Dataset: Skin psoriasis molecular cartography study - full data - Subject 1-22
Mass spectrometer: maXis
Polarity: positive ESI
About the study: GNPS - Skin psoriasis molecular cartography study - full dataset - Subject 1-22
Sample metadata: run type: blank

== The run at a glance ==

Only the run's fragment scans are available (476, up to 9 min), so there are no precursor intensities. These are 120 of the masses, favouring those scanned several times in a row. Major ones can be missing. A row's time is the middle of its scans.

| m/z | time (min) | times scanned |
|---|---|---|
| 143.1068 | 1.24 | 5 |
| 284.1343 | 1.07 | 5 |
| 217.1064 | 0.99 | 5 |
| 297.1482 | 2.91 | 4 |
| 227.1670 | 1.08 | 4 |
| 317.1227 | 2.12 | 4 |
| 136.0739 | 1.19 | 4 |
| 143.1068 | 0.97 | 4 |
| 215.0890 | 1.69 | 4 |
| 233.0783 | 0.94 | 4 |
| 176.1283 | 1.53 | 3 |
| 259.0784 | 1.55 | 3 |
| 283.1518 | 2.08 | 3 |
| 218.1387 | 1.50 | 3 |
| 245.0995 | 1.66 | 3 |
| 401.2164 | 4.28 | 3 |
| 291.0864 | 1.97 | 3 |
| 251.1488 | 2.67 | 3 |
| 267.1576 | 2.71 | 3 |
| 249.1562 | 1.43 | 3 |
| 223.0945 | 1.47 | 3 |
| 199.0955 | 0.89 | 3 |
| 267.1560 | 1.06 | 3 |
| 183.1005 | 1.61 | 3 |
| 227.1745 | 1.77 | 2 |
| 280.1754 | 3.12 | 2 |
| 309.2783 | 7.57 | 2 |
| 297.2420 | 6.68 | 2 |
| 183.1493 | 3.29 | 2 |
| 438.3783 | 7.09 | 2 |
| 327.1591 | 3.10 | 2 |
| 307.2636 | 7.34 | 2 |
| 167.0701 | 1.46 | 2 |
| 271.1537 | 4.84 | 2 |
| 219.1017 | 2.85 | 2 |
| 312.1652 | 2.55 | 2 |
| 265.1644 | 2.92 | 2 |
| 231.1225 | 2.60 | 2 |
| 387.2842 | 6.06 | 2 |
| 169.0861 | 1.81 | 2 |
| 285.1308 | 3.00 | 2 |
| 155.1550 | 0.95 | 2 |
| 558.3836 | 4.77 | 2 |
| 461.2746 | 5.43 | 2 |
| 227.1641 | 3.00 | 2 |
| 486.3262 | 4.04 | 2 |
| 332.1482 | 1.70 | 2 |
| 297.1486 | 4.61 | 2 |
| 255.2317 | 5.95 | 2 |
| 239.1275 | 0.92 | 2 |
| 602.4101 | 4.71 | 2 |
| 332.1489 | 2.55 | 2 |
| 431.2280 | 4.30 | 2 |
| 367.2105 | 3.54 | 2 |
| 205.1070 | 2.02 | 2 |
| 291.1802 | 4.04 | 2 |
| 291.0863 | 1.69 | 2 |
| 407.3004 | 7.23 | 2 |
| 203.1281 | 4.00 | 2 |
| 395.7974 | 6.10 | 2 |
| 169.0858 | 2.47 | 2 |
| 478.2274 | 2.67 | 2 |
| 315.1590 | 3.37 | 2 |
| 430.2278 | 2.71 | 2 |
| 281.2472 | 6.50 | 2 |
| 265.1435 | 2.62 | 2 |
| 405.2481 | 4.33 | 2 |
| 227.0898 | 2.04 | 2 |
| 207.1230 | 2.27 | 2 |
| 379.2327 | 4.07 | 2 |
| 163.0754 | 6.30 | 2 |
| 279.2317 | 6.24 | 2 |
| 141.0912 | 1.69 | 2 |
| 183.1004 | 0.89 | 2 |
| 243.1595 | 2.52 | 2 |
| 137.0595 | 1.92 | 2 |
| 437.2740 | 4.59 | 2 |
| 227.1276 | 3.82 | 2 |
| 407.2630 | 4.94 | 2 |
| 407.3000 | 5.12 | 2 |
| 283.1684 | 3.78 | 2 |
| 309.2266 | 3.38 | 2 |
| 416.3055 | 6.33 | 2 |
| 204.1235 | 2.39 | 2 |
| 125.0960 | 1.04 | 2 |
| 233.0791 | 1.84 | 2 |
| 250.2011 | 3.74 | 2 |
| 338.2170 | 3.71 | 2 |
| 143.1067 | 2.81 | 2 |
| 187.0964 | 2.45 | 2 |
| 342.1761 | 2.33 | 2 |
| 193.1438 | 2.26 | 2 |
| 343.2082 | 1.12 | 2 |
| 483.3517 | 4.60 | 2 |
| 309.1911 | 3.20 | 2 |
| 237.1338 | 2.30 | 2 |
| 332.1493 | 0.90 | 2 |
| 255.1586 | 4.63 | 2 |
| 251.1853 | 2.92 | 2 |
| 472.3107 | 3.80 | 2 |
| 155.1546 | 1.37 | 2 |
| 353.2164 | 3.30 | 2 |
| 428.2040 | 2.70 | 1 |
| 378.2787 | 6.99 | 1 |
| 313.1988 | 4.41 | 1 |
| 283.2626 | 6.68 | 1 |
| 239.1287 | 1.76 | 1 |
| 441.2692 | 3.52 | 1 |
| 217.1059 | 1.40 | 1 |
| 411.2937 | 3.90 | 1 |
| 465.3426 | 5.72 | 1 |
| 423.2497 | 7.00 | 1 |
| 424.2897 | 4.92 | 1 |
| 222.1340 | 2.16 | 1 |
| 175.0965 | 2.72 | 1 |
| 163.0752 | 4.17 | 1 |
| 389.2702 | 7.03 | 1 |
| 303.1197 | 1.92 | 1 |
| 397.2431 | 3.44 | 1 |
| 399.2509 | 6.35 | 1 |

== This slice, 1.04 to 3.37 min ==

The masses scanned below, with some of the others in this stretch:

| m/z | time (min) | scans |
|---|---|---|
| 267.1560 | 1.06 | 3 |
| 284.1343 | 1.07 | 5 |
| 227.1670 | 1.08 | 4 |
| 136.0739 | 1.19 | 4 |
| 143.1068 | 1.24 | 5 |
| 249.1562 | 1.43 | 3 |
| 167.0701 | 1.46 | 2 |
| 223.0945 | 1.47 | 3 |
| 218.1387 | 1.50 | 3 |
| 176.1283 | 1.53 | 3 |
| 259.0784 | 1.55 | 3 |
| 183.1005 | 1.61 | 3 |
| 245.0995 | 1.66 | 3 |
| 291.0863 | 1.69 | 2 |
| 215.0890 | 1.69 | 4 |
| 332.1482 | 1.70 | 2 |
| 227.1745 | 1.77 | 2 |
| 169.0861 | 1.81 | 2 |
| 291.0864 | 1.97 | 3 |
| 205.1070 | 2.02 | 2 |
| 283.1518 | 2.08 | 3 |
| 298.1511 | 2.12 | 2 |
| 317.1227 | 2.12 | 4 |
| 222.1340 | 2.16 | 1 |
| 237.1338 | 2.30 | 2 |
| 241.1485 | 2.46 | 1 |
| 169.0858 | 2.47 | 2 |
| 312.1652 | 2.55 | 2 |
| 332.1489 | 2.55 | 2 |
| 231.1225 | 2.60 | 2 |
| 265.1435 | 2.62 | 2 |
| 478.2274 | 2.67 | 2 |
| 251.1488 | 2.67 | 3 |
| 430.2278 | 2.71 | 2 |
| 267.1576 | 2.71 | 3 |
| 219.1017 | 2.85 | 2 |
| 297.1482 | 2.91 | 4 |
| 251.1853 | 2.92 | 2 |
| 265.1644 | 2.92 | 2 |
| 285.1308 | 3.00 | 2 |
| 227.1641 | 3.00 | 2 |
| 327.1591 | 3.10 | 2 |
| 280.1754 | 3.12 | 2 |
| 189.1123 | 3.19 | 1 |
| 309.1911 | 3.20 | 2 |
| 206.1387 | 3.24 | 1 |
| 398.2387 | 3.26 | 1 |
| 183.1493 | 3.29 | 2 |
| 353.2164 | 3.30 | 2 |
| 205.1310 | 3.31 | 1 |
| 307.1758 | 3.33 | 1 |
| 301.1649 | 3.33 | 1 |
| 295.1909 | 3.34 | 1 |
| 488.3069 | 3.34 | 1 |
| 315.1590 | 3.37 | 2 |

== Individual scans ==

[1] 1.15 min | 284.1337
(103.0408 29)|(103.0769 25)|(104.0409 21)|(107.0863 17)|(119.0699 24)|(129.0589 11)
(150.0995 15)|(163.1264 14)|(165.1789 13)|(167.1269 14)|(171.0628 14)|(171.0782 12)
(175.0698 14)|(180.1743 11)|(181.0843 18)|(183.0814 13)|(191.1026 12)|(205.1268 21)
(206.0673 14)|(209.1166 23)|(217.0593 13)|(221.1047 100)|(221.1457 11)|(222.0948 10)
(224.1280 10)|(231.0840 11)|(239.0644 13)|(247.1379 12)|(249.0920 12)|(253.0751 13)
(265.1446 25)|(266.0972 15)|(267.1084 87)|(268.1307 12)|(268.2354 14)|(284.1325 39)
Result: Best ion formula, uncertain: C11H18N5O4+. This scan alone may not settle the call. (p = 0.85).
Assigned peaks: 284.1325 C11H18N5O4+ (precursor) | 267.1084 C11H15N4O4+ | 224.1280 C10H16N4O2+• | 221.1047 C10H13N4O2+ | 209.1166 C10H15N3O2+• | 206.0673 C8H8N5O2+ | 191.1026 C7H15N2O4+ | 181.0843 C8H11N3O2+• | 171.0782 C10H9N3+• | 171.0628 C6H9N3O3+• | 119.0699 C5H11O3+ | 107.0863 C8H11+ | 103.0408 C7H5N+•

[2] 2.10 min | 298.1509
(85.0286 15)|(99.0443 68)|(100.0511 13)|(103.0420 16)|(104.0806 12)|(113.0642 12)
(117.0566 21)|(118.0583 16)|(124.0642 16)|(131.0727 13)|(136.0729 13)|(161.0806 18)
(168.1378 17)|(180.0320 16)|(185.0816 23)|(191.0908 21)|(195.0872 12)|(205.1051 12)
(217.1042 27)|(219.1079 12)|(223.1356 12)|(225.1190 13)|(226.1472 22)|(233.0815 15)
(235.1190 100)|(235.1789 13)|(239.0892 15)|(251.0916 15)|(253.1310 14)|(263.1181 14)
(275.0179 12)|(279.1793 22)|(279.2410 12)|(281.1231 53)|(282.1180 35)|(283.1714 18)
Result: Best ion formula, uncertain: C12H20N5O4+. (p = 0.60).
Assigned peaks: 282.1180 C11H16N5O4+ | 281.1231 C12H17N4O4+ | 253.1310 C11H17N4O3+ | 251.0916 C11H13N3O4+• | 239.0892 C10H13N3O4+• | 235.1190 C11H15N4O2+ | 219.1079 C7H15N4O4+ | 195.0872 C8H11N4O2+ | 168.1378 C10H18NO+ | 161.0806 C7H13O4+ | 131.0727 C9H9N+• | 124.0642 C6H8N2O+• | 117.0566 C8H7N+• | 104.0806 C3H10N3O+ | 103.0420 C7H5N+• | 100.0511 C3H6N3O+ | 99.0443 C5H7O2+ | 85.0286 C4H5O2+

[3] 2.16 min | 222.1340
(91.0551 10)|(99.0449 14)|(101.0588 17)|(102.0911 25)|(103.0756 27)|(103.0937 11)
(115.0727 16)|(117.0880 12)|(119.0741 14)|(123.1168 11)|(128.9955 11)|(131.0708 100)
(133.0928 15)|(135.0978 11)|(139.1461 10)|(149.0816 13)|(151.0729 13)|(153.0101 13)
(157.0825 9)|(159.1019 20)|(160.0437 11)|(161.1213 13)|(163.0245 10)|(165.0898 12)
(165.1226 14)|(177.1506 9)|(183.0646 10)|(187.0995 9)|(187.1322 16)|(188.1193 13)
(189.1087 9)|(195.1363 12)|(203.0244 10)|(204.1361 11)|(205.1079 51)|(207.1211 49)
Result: Best ion formula, uncertain: C9H20NO5+.

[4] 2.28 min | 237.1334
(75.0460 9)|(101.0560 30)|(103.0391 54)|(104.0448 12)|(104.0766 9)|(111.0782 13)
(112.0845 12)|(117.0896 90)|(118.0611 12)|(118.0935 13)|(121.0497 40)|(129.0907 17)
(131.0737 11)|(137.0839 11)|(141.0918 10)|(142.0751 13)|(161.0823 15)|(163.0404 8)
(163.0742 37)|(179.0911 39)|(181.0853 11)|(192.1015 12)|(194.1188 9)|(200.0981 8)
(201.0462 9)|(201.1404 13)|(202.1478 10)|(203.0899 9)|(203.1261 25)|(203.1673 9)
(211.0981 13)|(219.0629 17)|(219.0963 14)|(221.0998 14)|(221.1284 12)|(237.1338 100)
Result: Best ion formula, uncertain: C10H21O6+.

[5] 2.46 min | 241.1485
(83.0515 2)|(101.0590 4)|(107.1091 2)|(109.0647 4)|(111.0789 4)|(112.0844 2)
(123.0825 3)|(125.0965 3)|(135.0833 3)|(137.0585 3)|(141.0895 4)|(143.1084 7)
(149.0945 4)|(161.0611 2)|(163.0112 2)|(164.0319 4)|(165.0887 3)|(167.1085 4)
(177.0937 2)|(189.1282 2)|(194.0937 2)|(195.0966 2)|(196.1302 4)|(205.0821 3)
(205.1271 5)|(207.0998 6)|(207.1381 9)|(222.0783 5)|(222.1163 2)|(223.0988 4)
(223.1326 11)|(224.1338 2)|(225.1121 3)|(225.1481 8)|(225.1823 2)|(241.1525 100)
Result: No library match. Formula: undetermined. Losses from the precursor: 2 H2O to 205.1271.

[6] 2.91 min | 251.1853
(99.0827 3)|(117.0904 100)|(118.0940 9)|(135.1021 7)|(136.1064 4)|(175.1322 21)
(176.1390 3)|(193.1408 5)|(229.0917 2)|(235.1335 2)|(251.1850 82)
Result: Ion C12H27O5+, likely [M+H]+ of C12H26O5; structure open. This scan alone may not settle the call. (p = 0.76).
Assigned peaks: 251.1850 C12H27O5+ (precursor) | 175.1322 C9H19O3+ | 135.1021 C6H15O3+ | 117.0904 C6H13O2+

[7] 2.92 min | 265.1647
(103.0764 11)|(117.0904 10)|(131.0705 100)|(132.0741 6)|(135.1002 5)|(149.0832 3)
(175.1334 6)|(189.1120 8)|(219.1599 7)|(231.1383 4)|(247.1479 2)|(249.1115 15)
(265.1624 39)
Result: Best ion formula, uncertain: C12H25O6+. (p = 0.61).
Assigned peaks: 265.1624 C12H25O6+ (precursor) | 219.1599 C11H23O4+ | 189.1120 C9H17O4+ | 175.1334 C9H19O3+ | 131.0705 C6H11O3+ | 117.0904 C6H13O2+ | 103.0764 C5H11O2+
Candidates for C12H24O6 [M+H]+, with the chance of each: CC(O)COC(C)COC(C)COC(C)C(=O)O (in silico) 9% | 2-[2-(2-hydroxypropoxy)propoxy]propyl 2-hydroxypropanoate, CC(O)COC(C)COC(C)COC(=O)C(C)O 7% | 18-Crown-6, C1COCCOCCOCCOCCOCCO1 3% | other 81%

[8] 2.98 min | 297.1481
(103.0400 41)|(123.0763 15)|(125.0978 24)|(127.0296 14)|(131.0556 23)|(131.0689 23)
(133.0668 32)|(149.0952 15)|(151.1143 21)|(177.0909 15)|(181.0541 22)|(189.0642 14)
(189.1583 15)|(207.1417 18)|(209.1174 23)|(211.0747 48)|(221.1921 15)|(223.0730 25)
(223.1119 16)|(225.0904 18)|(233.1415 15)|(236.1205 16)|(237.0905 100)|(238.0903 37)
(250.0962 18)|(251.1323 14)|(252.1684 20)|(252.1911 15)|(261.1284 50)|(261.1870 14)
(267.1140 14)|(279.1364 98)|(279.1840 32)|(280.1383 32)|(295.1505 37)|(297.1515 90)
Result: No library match. Ranked ion formulas (unconfirmed): C19H21O3+, score 0.88. Assuming C19H21O3+: fragments: 279.1364 C19H19O2+, 261.1284 C19H17O+, 237.0905 C16H13O2+, 225.0904 C15H13O2+, 223.1119 C16H15O+, 211.0747 C14H11O2+, 209.1174 C12H17O3+, 177.0909 C11H13O2+, 149.0952 C10H13O+, 131.0689 C6H11O3+, 103.0400 C4H7O3+. Losses from the precursor: H2O to 279.1364, 2 H2O to 261.1284.

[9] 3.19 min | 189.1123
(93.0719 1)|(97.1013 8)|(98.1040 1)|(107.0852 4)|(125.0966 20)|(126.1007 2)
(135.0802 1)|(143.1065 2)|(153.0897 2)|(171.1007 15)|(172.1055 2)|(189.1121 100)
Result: Azelaic acid, C9H16O4, [M+H]+, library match (level 2). SMILES O=C(O)CCCCCCCC(=O)O.
Assigned peaks: 189.1121 C9H17O4+ (precursor) | 171.1007 C9H15O3+ | 153.0897 C9H13O2+ | 143.1065 C8H15O2+ | 135.0802 C9H11O+ | 125.0966 C8H13O+ | 107.0852 C8H11+ | 97.1013 C7H13+

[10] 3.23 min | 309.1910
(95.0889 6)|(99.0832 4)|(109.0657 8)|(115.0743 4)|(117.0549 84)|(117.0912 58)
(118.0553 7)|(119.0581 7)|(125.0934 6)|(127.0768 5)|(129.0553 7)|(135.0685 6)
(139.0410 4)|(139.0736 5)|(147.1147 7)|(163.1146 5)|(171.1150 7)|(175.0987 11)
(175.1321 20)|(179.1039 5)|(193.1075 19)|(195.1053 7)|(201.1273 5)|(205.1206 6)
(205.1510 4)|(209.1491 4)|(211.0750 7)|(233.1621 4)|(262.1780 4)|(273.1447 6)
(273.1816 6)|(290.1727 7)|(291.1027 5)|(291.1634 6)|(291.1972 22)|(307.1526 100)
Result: Ion C14H29O7+, likely [M+H]+ of C14H28O7; structure open. This scan alone may not settle the call. (p = 0.89).
Assigned peaks: 205.1206 C13H17O2+ | 193.1075 C8H17O5+ | 175.1321 C9H19O3+ | 129.0553 C6H9O3+ | 117.0912 C6H13O2+ | 117.0549 C5H9O3+ | 115.0743 C6H11O2+ | 109.0657 C7H9O+

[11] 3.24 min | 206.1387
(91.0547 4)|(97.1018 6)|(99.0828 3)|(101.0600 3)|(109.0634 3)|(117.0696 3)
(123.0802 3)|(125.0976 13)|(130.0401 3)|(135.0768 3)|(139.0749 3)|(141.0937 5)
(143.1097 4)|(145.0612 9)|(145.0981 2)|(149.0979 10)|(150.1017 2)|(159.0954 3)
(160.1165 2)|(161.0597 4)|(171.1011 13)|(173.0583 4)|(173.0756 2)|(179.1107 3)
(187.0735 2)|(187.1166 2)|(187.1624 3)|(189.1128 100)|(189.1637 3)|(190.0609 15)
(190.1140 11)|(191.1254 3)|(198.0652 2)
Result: Comes out with scan 9, and together they fit one molecule, C9H16O4, as [M+H]+ there and [M+NH4]+ here. The ion is then C9H20NO4+.
Assigned peaks: 189.1128 C9H17O4+ | 171.1011 C9H15O3+ | 97.1018 C7H13+ | 91.0547 C7H7+

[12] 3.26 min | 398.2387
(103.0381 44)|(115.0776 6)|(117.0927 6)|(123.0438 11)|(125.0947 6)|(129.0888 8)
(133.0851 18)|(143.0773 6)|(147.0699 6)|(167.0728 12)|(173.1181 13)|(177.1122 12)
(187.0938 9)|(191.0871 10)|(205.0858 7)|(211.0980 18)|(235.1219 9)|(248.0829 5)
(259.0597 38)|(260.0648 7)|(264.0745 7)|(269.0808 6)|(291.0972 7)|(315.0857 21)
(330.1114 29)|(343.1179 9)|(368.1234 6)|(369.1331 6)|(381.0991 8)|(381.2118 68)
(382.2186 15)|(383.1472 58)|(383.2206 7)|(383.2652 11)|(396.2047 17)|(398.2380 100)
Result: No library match. Formula: undetermined. Losses from the precursor: NH3 to 381.2118. Fragments with one fitting formula: 103.0381 C4H7O3+.

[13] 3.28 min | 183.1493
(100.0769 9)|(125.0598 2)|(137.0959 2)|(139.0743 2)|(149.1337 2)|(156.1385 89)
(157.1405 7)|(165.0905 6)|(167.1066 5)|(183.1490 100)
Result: The ion is C10H19N2O+. This scan alone may not settle the call. (p = 0.95).
Assigned peaks: 183.1490 C10H19N2O+ (precursor) | 156.1385 C9H18NO+

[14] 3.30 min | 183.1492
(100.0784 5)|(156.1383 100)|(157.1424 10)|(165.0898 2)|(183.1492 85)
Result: Ion C10H19N2O+, likely [M+H]+ of C10H18N2O; structure open. This scan alone may not settle the call. (p = 0.92).
Assigned peaks: 183.1492 C10H19N2O+ (precursor) | 156.1383 C9H18NO+

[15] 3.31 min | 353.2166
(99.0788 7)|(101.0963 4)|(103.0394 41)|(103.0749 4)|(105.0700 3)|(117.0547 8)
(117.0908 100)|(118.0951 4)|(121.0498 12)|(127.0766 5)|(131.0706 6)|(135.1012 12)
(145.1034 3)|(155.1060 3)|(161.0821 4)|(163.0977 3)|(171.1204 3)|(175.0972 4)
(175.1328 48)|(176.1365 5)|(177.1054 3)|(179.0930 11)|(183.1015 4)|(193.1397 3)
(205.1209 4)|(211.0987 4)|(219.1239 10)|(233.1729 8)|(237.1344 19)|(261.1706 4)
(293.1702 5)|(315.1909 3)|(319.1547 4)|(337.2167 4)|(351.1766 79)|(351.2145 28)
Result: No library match. Formula: undetermined. Fragments with one fitting formula: 135.1012 C6H15O3+, 117.0547 C5H9O3+, 103.0394 C4H7O3+.

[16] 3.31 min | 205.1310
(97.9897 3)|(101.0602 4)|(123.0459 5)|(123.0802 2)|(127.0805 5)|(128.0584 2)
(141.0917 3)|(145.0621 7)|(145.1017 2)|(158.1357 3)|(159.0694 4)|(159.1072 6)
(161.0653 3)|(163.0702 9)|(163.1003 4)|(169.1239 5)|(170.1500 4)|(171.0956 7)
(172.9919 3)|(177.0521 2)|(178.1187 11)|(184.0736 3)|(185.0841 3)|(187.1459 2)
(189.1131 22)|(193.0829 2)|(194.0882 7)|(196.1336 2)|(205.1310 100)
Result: Elutes with scan 14, and the two masses fit one molecule, C10H18N2O, as [M+H]+ there and [M+Na]+ here. That would make the ion C10H18N2NaO+.

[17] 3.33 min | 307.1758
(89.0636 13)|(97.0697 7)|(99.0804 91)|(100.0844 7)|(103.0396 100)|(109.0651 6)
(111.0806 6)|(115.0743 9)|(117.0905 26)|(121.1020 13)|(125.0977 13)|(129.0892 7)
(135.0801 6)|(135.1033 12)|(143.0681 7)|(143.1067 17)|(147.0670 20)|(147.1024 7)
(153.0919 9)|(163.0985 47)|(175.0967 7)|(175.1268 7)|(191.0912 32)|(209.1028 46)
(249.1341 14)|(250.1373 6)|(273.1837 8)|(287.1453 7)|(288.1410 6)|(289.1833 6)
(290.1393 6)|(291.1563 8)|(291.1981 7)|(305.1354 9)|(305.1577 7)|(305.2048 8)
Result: Ion C14H27O7+, likely [M+H]+ of C14H26O7; structure open. (p = 0.83).
Assigned peaks: 249.1341 C11H21O6+ | 209.1028 C8H17O6+ | 191.0912 C8H15O5+ | 175.0967 C8H15O4+ | 153.0919 C9H13O2+ | 147.1024 C7H15O3+ | 143.1067 C8H15O2+ | 135.0801 C9H11O+ | 121.1020 C9H13+ | 117.0905 C6H13O2+ | 115.0743 C6H11O2+ | 111.0806 C7H11O+ | 109.0651 C7H9O+ | 103.0396 C4H7O3+ | 99.0804 C6H11O+

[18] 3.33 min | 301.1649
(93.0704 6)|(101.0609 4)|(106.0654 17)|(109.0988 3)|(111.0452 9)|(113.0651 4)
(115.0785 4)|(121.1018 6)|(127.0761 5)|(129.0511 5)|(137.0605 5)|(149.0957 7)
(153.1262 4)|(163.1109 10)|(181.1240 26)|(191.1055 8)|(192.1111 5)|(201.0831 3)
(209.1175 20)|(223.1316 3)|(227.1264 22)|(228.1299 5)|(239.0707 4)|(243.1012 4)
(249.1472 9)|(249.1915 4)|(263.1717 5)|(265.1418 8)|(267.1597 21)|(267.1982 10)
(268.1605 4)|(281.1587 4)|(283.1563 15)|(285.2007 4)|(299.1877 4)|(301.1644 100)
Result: Best ion formula, uncertain: C15H25O6+.

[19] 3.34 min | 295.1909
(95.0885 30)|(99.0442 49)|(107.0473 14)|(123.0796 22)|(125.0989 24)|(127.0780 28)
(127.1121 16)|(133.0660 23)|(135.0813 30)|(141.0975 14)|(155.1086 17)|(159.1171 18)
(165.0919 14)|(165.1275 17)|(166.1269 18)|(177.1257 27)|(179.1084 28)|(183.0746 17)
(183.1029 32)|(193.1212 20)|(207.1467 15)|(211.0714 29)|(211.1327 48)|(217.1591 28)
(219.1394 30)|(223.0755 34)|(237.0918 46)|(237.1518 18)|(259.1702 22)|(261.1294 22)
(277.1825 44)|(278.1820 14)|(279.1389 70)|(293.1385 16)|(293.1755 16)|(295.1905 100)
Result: The ion is C17H27O4+.

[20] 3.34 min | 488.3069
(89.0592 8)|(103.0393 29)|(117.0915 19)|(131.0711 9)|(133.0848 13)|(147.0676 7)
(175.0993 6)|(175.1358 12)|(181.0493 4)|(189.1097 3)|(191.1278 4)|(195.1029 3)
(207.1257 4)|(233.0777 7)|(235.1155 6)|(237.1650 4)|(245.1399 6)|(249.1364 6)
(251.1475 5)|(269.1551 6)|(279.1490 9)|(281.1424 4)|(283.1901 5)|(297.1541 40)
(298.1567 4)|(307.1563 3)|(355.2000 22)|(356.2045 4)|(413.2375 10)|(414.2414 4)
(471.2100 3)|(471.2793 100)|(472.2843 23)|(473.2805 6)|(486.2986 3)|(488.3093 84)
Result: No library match. Formula: undetermined. Losses from the precursor: NH3 to 471.2793. Fragments with one fitting formula: 117.0915 C6H13O2+, 103.0393 C4H7O3+, 89.0592 C4H9O2+.

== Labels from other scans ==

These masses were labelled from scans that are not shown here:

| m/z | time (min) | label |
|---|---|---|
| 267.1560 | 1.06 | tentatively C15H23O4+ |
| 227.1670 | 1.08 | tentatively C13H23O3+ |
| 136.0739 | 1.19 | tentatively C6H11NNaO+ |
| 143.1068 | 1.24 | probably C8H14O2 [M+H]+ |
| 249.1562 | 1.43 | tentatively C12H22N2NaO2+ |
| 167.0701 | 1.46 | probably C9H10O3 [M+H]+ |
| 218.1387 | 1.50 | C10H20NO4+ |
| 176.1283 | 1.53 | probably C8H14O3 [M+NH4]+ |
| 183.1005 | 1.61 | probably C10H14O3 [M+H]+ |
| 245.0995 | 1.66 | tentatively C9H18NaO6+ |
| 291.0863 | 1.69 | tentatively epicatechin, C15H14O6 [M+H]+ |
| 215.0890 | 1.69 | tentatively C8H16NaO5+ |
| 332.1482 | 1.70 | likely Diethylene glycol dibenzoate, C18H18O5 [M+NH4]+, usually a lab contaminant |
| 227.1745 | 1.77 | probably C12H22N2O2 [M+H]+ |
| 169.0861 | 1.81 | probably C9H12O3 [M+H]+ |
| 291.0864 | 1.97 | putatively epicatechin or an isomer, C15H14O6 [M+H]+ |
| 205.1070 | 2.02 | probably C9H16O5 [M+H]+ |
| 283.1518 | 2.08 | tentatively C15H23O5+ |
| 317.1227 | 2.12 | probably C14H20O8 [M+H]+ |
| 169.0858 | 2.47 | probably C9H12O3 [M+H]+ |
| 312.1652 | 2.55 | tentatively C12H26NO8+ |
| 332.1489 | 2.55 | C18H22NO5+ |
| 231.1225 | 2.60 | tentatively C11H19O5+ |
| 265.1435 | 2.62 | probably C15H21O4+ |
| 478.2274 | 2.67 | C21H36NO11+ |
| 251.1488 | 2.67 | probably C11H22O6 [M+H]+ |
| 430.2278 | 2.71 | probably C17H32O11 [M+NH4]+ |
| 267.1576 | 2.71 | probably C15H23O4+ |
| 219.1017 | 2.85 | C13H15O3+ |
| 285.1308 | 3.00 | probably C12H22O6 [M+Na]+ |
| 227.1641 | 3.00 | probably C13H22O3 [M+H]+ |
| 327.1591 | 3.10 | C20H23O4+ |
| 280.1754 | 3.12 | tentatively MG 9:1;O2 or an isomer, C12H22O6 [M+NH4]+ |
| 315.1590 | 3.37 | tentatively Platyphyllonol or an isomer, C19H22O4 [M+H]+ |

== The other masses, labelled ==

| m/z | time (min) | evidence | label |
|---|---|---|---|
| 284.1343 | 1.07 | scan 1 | tentatively C11H18N5O4+ |
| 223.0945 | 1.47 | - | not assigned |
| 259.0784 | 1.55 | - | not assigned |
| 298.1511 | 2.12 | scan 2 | tentatively C12H20N5O4+ |
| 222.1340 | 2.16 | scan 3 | tentatively C9H20NO5+ |
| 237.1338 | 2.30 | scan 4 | tentatively C10H21O6+ |
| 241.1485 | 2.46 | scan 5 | not assigned |
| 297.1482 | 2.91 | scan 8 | not assigned |
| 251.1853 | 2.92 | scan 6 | probably C12H26O5 [M+H]+ |
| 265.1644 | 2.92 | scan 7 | tentatively C12H25O6+, in a PEG-type series, so probably a contaminant |
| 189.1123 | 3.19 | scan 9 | putatively Azelaic acid, C9H16O4 [M+H]+ |
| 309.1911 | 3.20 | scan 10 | probably C14H28O7 [M+H]+, in a PEG-type series, so probably a contaminant |
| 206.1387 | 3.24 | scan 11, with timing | probably [M+NH4]+ of the molecule that gives 189.1123 (putatively Azelaic acid) |
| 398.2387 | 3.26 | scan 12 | not assigned |
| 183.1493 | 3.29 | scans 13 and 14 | probably C10H18N2O [M+H]+ |
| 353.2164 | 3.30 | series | likely a PEG-type polymer or detergent, in a series 44.026 Da apart in neutral mass |
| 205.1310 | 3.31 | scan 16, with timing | probably [M+Na]+ of the molecule that gives 183.1493 (C10H18N2O) |
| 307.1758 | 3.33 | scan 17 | probably C14H26O7 [M+H]+ |
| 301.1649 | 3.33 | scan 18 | tentatively C15H25O6+ |
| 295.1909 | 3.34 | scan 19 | probably C17H27O4+ |
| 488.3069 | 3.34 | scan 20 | not assigned |

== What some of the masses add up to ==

- At 3.19 min, 2 masses probably come from one molecule, putatively Azelaic acid (C9H16O4): 189.1123 [M+H]+ and 206.1387 [M+NH4]+.
- At 3.29 min, 2 masses probably come from one molecule, C10H18N2O: 183.1493 [M+H]+ and 205.1310 [M+Na]+.